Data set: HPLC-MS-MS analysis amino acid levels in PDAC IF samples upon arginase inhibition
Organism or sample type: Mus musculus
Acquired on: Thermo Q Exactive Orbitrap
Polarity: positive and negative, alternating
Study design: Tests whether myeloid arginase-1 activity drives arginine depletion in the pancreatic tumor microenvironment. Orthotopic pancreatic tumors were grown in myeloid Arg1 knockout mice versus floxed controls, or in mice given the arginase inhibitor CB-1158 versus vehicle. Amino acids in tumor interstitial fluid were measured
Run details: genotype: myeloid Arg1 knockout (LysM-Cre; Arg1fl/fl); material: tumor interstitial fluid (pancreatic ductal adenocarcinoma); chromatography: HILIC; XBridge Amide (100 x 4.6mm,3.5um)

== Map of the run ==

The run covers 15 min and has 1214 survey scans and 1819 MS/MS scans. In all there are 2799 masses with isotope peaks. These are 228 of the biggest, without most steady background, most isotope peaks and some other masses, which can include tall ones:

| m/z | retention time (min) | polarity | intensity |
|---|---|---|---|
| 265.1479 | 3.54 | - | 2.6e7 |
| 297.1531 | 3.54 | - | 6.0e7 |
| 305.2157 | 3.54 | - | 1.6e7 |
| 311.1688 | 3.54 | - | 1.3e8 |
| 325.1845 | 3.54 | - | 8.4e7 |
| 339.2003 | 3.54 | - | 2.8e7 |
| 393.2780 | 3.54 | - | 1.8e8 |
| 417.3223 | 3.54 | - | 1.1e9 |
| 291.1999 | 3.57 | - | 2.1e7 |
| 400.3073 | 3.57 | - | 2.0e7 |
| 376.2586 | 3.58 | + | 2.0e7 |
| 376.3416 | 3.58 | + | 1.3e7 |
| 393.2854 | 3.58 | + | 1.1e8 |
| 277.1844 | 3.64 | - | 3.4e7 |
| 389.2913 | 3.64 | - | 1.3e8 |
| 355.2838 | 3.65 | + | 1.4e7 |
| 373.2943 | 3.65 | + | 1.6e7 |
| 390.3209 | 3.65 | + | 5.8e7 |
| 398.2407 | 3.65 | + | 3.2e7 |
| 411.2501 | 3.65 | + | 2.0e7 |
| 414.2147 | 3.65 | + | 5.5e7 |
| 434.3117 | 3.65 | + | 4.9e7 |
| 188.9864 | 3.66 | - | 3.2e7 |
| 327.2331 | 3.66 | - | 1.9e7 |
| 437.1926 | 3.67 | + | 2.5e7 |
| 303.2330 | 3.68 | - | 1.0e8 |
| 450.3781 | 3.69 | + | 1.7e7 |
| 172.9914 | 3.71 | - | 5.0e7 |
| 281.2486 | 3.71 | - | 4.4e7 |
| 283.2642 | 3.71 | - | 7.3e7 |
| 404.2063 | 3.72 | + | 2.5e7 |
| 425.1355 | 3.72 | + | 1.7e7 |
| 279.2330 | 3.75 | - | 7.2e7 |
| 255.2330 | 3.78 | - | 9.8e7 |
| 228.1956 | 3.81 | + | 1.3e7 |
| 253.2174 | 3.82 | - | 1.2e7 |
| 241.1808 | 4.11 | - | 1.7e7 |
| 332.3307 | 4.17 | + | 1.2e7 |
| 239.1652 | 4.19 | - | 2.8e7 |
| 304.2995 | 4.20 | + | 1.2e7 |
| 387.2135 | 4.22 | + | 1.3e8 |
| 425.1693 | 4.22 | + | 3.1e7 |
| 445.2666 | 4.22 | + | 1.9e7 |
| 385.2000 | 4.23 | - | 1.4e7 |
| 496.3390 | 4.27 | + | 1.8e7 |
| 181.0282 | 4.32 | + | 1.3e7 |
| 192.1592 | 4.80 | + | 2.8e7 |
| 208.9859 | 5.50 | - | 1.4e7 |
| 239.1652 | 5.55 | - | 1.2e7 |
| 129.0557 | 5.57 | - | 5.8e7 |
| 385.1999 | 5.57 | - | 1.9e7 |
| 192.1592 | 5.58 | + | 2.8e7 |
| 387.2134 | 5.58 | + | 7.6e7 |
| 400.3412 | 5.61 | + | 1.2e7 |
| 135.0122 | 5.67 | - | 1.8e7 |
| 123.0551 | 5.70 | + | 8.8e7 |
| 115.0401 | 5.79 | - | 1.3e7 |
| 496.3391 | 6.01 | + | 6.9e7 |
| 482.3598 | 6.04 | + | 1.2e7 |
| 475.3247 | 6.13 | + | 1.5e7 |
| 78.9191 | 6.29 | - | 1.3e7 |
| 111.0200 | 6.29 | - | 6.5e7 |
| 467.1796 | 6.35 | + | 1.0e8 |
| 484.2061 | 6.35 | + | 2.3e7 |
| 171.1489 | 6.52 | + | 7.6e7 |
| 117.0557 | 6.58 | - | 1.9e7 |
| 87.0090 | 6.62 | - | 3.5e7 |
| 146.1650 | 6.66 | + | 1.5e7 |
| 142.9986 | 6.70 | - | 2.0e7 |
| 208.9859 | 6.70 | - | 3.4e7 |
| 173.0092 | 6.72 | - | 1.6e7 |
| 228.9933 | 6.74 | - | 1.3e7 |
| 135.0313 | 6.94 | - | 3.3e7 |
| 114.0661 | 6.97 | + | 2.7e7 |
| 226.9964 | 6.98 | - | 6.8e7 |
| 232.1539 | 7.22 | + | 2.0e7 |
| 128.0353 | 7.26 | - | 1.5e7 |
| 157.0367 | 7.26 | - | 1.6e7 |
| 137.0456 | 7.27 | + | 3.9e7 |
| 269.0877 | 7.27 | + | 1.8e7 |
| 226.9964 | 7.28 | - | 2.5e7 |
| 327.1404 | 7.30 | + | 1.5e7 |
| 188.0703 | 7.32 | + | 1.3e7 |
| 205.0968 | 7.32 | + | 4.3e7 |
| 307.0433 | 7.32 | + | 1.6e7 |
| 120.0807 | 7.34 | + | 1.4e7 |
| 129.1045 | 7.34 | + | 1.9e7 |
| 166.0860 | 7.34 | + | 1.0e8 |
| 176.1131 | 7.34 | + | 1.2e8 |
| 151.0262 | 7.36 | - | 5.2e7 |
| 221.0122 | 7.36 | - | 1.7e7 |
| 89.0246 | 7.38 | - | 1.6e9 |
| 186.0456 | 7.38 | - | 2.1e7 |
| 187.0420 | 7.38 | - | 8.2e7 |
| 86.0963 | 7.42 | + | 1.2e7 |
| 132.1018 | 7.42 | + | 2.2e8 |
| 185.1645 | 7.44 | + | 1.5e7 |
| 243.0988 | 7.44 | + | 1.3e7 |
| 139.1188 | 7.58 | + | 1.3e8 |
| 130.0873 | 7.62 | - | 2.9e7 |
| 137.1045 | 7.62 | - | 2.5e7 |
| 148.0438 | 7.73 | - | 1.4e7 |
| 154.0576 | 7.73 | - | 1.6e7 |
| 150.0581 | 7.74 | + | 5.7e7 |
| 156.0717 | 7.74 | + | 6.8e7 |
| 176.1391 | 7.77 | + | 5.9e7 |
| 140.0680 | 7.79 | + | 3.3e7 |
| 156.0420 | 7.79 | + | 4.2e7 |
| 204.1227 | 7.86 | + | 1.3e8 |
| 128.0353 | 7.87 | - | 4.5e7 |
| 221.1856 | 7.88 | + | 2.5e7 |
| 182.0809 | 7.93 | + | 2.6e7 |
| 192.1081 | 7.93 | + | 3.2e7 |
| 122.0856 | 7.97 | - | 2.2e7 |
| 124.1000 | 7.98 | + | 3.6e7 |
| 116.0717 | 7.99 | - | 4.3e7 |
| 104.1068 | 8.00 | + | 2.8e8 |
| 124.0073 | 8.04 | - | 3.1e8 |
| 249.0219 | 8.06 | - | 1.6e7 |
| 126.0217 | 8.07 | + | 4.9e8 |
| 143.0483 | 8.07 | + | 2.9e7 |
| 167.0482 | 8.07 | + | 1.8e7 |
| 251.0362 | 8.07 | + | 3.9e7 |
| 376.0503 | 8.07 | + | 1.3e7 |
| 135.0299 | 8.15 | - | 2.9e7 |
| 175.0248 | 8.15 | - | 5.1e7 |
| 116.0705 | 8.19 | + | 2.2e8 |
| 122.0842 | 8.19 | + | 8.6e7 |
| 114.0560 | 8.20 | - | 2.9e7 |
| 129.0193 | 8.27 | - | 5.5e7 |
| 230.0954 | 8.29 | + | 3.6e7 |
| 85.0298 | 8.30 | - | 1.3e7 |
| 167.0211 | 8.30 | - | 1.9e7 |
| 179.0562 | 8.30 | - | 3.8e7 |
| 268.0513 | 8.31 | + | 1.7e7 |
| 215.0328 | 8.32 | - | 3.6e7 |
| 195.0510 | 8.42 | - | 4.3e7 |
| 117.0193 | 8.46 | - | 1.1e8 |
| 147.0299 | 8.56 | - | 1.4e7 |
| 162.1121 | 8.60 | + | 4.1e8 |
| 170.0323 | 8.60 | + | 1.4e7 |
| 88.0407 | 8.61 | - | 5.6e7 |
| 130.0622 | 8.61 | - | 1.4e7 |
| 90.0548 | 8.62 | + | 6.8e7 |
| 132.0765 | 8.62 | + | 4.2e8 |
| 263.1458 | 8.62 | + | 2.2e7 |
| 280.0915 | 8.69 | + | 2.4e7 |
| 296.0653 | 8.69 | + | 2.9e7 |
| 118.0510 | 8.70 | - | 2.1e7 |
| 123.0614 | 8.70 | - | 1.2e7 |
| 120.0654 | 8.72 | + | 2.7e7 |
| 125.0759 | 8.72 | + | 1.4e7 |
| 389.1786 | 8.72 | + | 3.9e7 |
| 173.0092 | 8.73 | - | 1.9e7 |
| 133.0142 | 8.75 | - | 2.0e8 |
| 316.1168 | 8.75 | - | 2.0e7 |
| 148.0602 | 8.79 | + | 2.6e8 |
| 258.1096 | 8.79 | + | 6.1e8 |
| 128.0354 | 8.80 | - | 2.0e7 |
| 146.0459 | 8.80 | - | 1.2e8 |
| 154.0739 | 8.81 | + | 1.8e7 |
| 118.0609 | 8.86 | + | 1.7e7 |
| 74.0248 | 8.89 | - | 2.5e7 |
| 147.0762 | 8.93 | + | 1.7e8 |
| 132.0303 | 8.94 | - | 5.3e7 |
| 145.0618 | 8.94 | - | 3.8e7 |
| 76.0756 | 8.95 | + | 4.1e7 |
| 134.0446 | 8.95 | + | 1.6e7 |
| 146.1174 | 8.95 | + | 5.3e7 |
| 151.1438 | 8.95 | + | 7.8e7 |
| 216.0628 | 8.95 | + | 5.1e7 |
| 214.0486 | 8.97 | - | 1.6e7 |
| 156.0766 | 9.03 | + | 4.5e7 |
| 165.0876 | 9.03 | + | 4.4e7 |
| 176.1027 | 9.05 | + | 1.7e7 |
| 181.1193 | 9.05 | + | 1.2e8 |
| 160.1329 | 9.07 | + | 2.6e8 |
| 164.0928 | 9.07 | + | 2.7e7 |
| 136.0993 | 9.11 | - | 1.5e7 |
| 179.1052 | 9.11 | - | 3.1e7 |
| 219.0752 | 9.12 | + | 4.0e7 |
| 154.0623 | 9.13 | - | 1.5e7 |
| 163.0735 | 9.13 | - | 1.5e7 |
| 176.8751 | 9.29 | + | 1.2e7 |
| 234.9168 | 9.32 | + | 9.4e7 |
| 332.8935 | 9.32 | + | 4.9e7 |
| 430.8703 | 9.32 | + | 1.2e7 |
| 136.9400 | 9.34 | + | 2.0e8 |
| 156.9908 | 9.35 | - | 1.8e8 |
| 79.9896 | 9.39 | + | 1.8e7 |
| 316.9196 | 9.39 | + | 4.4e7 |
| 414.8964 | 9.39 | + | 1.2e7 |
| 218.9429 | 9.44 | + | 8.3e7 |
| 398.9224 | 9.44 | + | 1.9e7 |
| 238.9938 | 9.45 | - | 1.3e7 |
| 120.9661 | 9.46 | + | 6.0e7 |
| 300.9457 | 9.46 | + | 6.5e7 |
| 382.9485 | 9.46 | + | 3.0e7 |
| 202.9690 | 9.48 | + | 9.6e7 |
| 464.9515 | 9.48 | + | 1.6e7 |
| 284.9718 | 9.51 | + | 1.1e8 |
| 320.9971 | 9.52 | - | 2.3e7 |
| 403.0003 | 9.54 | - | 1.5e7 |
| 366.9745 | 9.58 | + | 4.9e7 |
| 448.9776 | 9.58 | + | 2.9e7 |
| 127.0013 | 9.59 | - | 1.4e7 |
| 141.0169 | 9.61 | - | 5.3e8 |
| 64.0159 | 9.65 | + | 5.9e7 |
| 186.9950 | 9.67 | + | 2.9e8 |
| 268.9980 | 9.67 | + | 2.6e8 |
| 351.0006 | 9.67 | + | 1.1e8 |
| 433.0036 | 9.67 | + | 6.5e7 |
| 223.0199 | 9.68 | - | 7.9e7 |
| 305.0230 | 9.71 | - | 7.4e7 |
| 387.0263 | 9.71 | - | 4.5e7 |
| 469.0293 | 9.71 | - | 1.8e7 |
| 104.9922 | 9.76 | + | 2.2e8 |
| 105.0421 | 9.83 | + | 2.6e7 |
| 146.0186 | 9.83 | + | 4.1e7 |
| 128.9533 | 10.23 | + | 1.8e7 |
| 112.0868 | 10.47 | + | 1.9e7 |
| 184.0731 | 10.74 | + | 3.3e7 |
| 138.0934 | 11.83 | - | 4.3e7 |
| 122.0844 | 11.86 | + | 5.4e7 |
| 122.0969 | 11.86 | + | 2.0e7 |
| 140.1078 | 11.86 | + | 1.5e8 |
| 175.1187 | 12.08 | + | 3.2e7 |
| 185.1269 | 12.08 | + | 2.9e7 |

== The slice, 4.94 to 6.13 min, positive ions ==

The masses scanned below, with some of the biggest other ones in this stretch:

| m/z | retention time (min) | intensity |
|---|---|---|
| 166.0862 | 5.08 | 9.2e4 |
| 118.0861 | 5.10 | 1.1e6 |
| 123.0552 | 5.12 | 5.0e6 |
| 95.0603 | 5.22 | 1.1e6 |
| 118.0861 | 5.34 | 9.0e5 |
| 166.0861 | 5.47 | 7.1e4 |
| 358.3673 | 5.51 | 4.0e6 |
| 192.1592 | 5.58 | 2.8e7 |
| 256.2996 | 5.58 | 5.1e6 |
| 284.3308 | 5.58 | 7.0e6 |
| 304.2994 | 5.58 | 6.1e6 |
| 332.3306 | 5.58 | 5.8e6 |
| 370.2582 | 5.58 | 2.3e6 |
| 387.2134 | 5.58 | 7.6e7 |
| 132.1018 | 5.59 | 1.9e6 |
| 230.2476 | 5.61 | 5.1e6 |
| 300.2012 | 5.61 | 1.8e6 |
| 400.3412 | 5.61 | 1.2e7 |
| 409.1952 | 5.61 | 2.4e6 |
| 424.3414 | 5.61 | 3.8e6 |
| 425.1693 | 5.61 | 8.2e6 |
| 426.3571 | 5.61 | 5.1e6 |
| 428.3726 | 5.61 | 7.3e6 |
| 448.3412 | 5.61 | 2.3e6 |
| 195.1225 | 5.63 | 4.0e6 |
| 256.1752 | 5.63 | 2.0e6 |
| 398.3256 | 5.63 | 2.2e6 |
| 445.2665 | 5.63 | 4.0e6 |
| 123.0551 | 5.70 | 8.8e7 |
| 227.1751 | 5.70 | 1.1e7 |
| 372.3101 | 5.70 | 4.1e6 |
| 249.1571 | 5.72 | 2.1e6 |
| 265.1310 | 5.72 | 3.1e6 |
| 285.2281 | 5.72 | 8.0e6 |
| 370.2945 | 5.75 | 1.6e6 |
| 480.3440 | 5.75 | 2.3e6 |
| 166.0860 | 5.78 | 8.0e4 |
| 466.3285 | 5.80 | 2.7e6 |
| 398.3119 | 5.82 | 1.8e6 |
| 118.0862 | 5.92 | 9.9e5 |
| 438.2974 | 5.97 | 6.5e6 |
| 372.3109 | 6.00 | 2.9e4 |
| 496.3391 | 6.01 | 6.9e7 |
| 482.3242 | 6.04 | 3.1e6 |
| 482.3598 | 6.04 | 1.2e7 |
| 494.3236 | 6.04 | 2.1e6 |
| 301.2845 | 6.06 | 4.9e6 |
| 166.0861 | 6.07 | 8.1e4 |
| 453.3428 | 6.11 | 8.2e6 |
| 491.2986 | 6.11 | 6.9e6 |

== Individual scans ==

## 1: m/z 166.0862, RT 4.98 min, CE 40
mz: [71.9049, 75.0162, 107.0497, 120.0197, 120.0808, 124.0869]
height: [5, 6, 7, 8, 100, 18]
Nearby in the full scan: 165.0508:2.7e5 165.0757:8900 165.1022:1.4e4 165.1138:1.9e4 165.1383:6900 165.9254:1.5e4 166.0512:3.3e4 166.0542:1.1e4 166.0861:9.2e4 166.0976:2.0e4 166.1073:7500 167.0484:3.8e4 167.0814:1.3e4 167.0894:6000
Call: Likely formula C9H11NO2 ([M+H]+, ion C9H12NO2+).
Peaks: 107.0497 = C7H7O+ (C2H5NO lost) | 120.0808 = C8H10N+ (CH2O2 lost)
Candidates for C9H11NO2 [M+H]+, with the chance of each: Phenylalanine, NC(Cc1ccccc1)C(=O)O (0.33) | not listed (0.67)

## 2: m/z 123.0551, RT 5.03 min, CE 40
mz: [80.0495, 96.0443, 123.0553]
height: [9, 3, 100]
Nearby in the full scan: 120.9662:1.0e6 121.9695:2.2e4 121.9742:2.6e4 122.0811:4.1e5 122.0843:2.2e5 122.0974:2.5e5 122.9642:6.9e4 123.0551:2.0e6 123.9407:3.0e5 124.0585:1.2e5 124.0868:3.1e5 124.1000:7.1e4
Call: [M+H]+ of C6H6N2O: Nicotinamide, NC(=O)c1cccnc1.
Peaks: 80.0495 = C5H6N+ (HNCO lost) | 96.0443 = C5H6NO+ (HCN lost) | 123.0553 = precursor
Candidates for C6H6N2O [M+H]+, with the chance of each: Nicotinamide, NC(=O)c1cccnc1 (0.93) | Isonicotinamide, NC(=O)c1ccncc1 (0.04) | not listed (0.03)

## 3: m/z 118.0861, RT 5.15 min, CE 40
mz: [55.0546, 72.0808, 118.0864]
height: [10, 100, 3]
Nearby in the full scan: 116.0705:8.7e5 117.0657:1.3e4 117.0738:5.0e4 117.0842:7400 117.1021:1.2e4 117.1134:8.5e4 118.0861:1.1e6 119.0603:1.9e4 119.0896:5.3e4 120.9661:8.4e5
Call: Ion formula C5H12NO2+; adduct and structure open. Likely class: Carboxylic acids and derivatives.
Peaks: 55.0546 = C4H7+ (CH5NO2 lost) | 72.0808 = C4H10N+ (CH2O2 lost) | 118.0864 = precursor

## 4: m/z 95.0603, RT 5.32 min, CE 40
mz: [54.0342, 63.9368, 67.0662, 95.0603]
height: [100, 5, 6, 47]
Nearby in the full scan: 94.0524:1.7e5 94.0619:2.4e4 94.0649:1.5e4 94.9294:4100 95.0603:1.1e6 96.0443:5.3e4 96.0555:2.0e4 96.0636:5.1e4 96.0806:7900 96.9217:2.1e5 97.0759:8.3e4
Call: Ion formula C5H7N2+; adduct and structure open.
Peaks: 54.0342 = C3H4N+ (C2H3N lost) | 95.0603 = precursor

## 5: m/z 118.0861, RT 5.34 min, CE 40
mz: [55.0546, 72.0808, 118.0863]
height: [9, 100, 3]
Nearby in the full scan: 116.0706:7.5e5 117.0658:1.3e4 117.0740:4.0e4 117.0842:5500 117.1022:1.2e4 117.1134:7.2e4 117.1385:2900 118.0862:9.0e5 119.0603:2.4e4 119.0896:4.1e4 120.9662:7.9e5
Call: Ion formula C5H12NO2+; adduct and structure open.
Peaks: 55.0546 = C4H7+ (CH5NO2 lost) | 72.0808 = C4H10N+ (CH2O2 lost) | 118.0863 = precursor

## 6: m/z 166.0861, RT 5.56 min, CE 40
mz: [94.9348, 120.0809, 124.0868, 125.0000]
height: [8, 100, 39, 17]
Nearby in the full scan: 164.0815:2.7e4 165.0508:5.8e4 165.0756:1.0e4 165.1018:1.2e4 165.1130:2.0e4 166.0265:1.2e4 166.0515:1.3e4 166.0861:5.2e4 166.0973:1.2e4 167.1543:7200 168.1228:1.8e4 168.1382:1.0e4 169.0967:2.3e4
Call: Likely formula C9H11NO2 ([M+H]+, ion C9H12NO2+).
Peaks: 120.0809 = C8H10N+ (CH2O2 lost)
Candidates for C9H11NO2 [M+H]+, with the chance of each: Phenylalanine, NC(Cc1ccccc1)C(=O)O (0.27) | not listed (0.73)

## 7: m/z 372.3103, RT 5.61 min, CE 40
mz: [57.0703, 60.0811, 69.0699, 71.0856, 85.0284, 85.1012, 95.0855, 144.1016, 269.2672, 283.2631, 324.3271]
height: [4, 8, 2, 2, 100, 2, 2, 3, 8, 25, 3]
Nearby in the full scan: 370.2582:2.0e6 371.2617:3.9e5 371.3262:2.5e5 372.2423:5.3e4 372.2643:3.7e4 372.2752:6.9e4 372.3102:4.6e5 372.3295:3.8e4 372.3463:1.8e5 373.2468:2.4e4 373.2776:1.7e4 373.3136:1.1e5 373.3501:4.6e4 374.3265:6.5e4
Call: Level 3: C21H42NO4 | [M]+ | CAR 14:0 or isomer.
Peaks: 57.0703 = C4H9+ | 60.0811 = C3H10N+ | 69.0699 = C5H9+ | 71.0856 = C5H11+ | 85.0284 = C4H5O2+ | 85.1012 = C6H13+ | 95.0855 = C7H11+ | 144.1016 = C7H14NO2+

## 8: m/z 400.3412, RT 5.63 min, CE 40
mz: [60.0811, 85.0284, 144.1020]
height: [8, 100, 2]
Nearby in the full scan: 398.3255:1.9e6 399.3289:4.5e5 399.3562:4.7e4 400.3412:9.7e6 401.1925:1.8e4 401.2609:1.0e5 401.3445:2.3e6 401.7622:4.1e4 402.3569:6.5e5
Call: Ion formula C23H46NO4+; adduct and structure open.
Peaks: 60.0811 = C3H10N+ | 85.0284 = C4H5O2+

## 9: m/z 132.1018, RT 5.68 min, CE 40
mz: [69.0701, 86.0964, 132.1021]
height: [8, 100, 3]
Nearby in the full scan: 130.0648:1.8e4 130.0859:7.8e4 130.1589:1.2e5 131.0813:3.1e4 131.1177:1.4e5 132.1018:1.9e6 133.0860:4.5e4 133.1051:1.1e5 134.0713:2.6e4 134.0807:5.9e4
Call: Likely formula C6H13NO2 ([M+H]+, ion C6H14NO2+).
Peaks: 69.0701 = C5H9+ (CH5NO2 lost) | 86.0964 = C5H12N+ (CH2O2 lost) | 132.1021 = precursor
Candidates for C6H13NO2 [M+H]+, with the chance of each: Leucine, CC(C)CC(N)C(=O)O (0.34) | Isoleucine, CCC(C)C(N)C(=O)O (0.08) | Norleucine, CCCCC(N)C(=O)O (0.03) | not listed (0.55)

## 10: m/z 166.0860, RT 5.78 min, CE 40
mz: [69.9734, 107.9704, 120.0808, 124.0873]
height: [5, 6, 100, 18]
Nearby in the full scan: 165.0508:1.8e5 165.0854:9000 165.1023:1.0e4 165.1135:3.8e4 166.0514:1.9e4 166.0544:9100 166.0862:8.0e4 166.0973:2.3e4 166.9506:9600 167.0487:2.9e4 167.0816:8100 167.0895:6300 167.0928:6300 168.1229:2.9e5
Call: Likely formula C9H11NO2 ([M+H]+, ion C9H12NO2+).
Peaks: 120.0808 = C8H10N+ (CH2O2 lost)
Candidates for C9H11NO2 [M+H]+, with the chance of each: Phenylalanine, NC(Cc1ccccc1)C(=O)O (0.27) | not listed (0.73)

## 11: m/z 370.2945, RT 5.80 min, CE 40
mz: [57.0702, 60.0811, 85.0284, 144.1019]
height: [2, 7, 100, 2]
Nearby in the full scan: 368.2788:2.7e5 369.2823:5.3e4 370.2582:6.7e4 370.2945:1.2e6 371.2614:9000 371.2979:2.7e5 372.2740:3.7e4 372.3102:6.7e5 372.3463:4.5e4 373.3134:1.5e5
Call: Ion formula C21H40NO4+; adduct and structure open. Likely class: Fatty Acyls.
Peaks: 60.0811 = C3H10N+ | 85.0284 = C4H5O2+

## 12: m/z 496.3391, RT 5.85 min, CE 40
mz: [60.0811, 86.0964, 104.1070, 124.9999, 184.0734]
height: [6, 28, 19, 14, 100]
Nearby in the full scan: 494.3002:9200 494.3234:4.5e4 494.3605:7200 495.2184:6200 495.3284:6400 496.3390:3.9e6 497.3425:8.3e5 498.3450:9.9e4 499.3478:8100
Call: Level 3: LPC 16:0 | C24H50NO7P | [M+H]+.
Peaks: 60.0811 = C3H10N+ | 86.0964 = C5H12N+ | 104.1070 = C5H14NO+ | 124.9999 = C2H6O4P+ | 184.0734 = C5H15NO4P+

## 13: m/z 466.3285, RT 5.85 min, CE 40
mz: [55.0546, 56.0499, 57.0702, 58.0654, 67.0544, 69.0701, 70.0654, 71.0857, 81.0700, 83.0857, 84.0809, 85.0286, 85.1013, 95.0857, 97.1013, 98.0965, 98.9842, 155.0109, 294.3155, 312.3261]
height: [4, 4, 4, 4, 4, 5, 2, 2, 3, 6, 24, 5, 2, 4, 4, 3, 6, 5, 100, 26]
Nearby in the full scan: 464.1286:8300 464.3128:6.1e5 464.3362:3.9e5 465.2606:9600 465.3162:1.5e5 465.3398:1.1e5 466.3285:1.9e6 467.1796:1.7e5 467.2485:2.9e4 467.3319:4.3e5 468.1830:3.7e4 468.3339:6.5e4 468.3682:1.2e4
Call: [M+H]+ of LPE O-18:1, C23H48NO6P.
Peaks: 55.0546 = C4H7+ | 56.0499 = C3H6N+ | 58.0654 = C3H8N+ | 69.0701 = C5H9+ | 83.0857 = C6H11+ | 84.0809 = C5H10N+ | 85.0286 = C4H5O2+ | 98.9842 = H4O4P+ | 155.0109 = C3H8O5P+ | 294.3155 = C20H40N+ (C3H9O6P lost) | 312.3261 = C20H42NO+ (C3H7O5P lost)

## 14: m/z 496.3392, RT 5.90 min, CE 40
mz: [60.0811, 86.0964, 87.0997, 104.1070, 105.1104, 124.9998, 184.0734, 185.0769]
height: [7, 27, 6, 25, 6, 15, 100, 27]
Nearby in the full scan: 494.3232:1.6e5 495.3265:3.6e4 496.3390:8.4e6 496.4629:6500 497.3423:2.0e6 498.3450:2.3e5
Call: LPC 16:0, C24H50NO7P, [M+H]+; lysophosphatidylcholine by its class-specific fragments.
Peaks: 60.0811 = C3H10N+ | 86.0964 = C5H12N+ | 104.1070 = C5H14NO+ | 124.9998 = C2H6O4P+ | 184.0734 = C5H15NO4P+

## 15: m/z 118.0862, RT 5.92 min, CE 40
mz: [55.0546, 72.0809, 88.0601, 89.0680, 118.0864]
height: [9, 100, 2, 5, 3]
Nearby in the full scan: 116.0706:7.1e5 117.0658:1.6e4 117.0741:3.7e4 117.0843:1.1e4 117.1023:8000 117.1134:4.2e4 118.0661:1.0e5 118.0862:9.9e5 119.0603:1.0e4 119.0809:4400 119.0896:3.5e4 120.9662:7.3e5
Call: Ion formula C5H12NO2+; adduct and structure open.
Peaks: 55.0546 = C4H7+ (CH5NO2 lost) | 72.0809 = C4H10N+ (CH2O2 lost) | 118.0864 = precursor

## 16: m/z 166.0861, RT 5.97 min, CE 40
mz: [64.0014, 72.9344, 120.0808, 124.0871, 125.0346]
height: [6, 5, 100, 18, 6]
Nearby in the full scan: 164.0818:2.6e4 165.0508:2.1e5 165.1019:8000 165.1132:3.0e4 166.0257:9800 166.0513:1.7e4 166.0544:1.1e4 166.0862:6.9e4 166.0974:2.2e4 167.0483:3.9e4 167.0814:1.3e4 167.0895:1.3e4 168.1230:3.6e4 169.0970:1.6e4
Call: Likely formula C9H11NO2 ([M+H]+, ion C9H12NO2+).
Peaks: 120.0808 = C8H10N+ (CH2O2 lost)
Candidates for C9H11NO2 [M+H]+, with the chance of each: Phenylalanine, NC(Cc1ccccc1)C(=O)O (0.27) | not listed (0.73)

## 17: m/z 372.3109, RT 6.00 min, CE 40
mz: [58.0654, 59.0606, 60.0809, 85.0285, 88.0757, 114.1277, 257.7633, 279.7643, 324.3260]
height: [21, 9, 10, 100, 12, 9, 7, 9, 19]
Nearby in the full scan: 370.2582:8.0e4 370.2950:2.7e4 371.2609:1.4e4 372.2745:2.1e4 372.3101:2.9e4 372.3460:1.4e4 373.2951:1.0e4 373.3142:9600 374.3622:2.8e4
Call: Ion formula C21H42NO4+; adduct and structure open.
Peaks: 58.0654 = C3H8N+ | 60.0809 = C3H10N+ | 85.0285 = C4H5O2+ | 88.0757 = C4H10NO+ | 114.1277 = C7H16N+

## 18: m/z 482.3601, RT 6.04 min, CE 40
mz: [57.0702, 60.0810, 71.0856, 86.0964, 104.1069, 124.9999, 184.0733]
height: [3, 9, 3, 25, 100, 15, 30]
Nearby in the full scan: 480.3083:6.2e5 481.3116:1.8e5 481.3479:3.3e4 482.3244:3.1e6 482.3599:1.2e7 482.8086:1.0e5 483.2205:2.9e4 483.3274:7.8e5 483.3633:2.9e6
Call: C24H52NO6P, seen as [M+H]+: LPC O-16:0.
Peaks: 57.0702 = C4H9+ | 60.0810 = C3H10N+ | 71.0856 = C5H11+ | 86.0964 = C5H12N+ | 104.1069 = C5H14NO+ | 124.9999 = C2H6O4P+ | 184.0733 = C5H15NO4P+

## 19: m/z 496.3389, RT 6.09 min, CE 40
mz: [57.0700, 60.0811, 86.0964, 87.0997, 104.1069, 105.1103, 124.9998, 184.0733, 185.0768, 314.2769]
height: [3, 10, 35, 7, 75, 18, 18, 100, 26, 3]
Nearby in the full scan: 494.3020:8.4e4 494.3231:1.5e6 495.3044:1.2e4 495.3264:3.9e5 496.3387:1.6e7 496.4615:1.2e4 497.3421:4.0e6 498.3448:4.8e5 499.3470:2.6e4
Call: Level 3: LPC 16:0 | C24H50NO7P | [M+H]+.
Peaks: 60.0811 = C3H10N+ | 86.0964 = C5H12N+ | 104.1069 = C5H14NO+ | 124.9998 = C2H6O4P+ | 184.0733 = C5H15NO4P+

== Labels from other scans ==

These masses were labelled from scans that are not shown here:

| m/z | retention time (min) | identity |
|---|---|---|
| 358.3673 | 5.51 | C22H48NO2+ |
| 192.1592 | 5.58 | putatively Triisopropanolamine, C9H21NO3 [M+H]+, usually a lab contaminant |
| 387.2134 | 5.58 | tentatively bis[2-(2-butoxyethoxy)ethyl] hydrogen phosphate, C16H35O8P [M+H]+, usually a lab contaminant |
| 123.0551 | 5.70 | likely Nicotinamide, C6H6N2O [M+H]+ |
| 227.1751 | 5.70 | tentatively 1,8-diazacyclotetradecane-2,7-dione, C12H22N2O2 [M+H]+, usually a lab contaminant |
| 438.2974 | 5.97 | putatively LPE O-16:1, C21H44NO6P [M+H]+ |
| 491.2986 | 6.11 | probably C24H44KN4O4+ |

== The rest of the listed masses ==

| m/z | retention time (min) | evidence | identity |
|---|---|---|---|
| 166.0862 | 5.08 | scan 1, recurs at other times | probably C9H11NO2 [M+H]+ (perhaps background, or a peak's tail) |
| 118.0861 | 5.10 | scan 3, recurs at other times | C5H12NO2+ (perhaps background, or a peak's tail) |
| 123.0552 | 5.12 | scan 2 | Nicotinamide, C6H6N2O [M+H]+ |
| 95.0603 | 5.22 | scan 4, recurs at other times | C5H7N2+ (perhaps background, or a peak's tail) |
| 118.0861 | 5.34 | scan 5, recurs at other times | C5H12NO2+ (perhaps background, or a peak's tail) |
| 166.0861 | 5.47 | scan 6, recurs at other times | probably C9H11NO2 [M+H]+ (perhaps background, or a peak's tail) |
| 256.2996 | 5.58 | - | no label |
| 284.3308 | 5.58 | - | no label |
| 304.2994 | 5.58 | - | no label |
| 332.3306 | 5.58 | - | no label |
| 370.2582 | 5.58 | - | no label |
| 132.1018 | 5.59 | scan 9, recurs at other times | probably C6H13NO2 [M+H]+ (perhaps background, or a peak's tail) |
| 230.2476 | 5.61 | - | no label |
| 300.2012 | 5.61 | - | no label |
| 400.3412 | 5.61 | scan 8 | C23H46NO4+ |
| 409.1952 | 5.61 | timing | probably [M+Na]+ of the molecule that gives 387.2134 (C16H35O8P), usually a lab contaminant |
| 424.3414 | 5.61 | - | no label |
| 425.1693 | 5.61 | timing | probably [M+K]+ of the molecule that gives 387.2134 (C16H35O8P), usually a lab contaminant |
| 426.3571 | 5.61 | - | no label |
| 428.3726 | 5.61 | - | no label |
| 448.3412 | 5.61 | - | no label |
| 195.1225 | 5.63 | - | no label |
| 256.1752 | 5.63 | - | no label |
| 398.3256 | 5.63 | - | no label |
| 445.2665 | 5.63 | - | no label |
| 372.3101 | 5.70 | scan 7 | tentatively CAR 14:0 or an isomer, C21H42NO4 [M]+ |
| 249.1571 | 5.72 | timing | probably [M+Na]+ of the molecule that gives 227.1751 (tentatively 1,8-diazacyclotetradecane-2,7-dione), usually a lab contaminant |
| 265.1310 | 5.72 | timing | probably [M+K]+ of the molecule that gives 227.1751 (tentatively 1,8-diazacyclotetradecane-2,7-dione), usually a lab contaminant |
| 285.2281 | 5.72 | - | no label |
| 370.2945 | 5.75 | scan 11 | C21H40NO4+ |
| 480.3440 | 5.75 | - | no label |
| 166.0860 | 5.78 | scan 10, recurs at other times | probably C9H11NO2 [M+H]+ (perhaps background, or a peak's tail) |
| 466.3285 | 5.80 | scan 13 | LPE O-18:1, C23H48NO6P [M+H]+ |
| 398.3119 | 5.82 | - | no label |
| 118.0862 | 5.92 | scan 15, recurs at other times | C5H12NO2+ (perhaps background, or a peak's tail) |
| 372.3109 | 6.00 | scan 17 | C21H42NO4+ |
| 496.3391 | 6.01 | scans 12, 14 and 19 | LPC 16:0, C24H50NO7P [M+H]+ |
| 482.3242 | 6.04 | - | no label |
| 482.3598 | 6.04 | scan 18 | putatively LPC O-16:0, C24H52NO6P [M+H]+ |
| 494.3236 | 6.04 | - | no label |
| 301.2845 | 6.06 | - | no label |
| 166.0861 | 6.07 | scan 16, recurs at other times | probably C9H11NO2 [M+H]+ (perhaps background, or a peak's tail) |
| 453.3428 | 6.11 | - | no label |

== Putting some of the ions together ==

- At 5.58 min, 3 masses probably come from one molecule, tentatively bis[2-(2-butoxyethoxy)ethyl] hydrogen phosphate (C16H35O8P), usually a lab contaminant: 387.2134 [M+H]+, 409.1952 [M+Na]+ and 425.1693 [M+K]+.
- At 5.70 min, 3 masses probably come from one molecule, tentatively 1,8-diazacyclotetradecane-2,7-dione (C12H22N2O2), usually a lab contaminant: 227.1751 [M+H]+, 249.1571 [M+Na]+ and 265.1310 [M+K]+.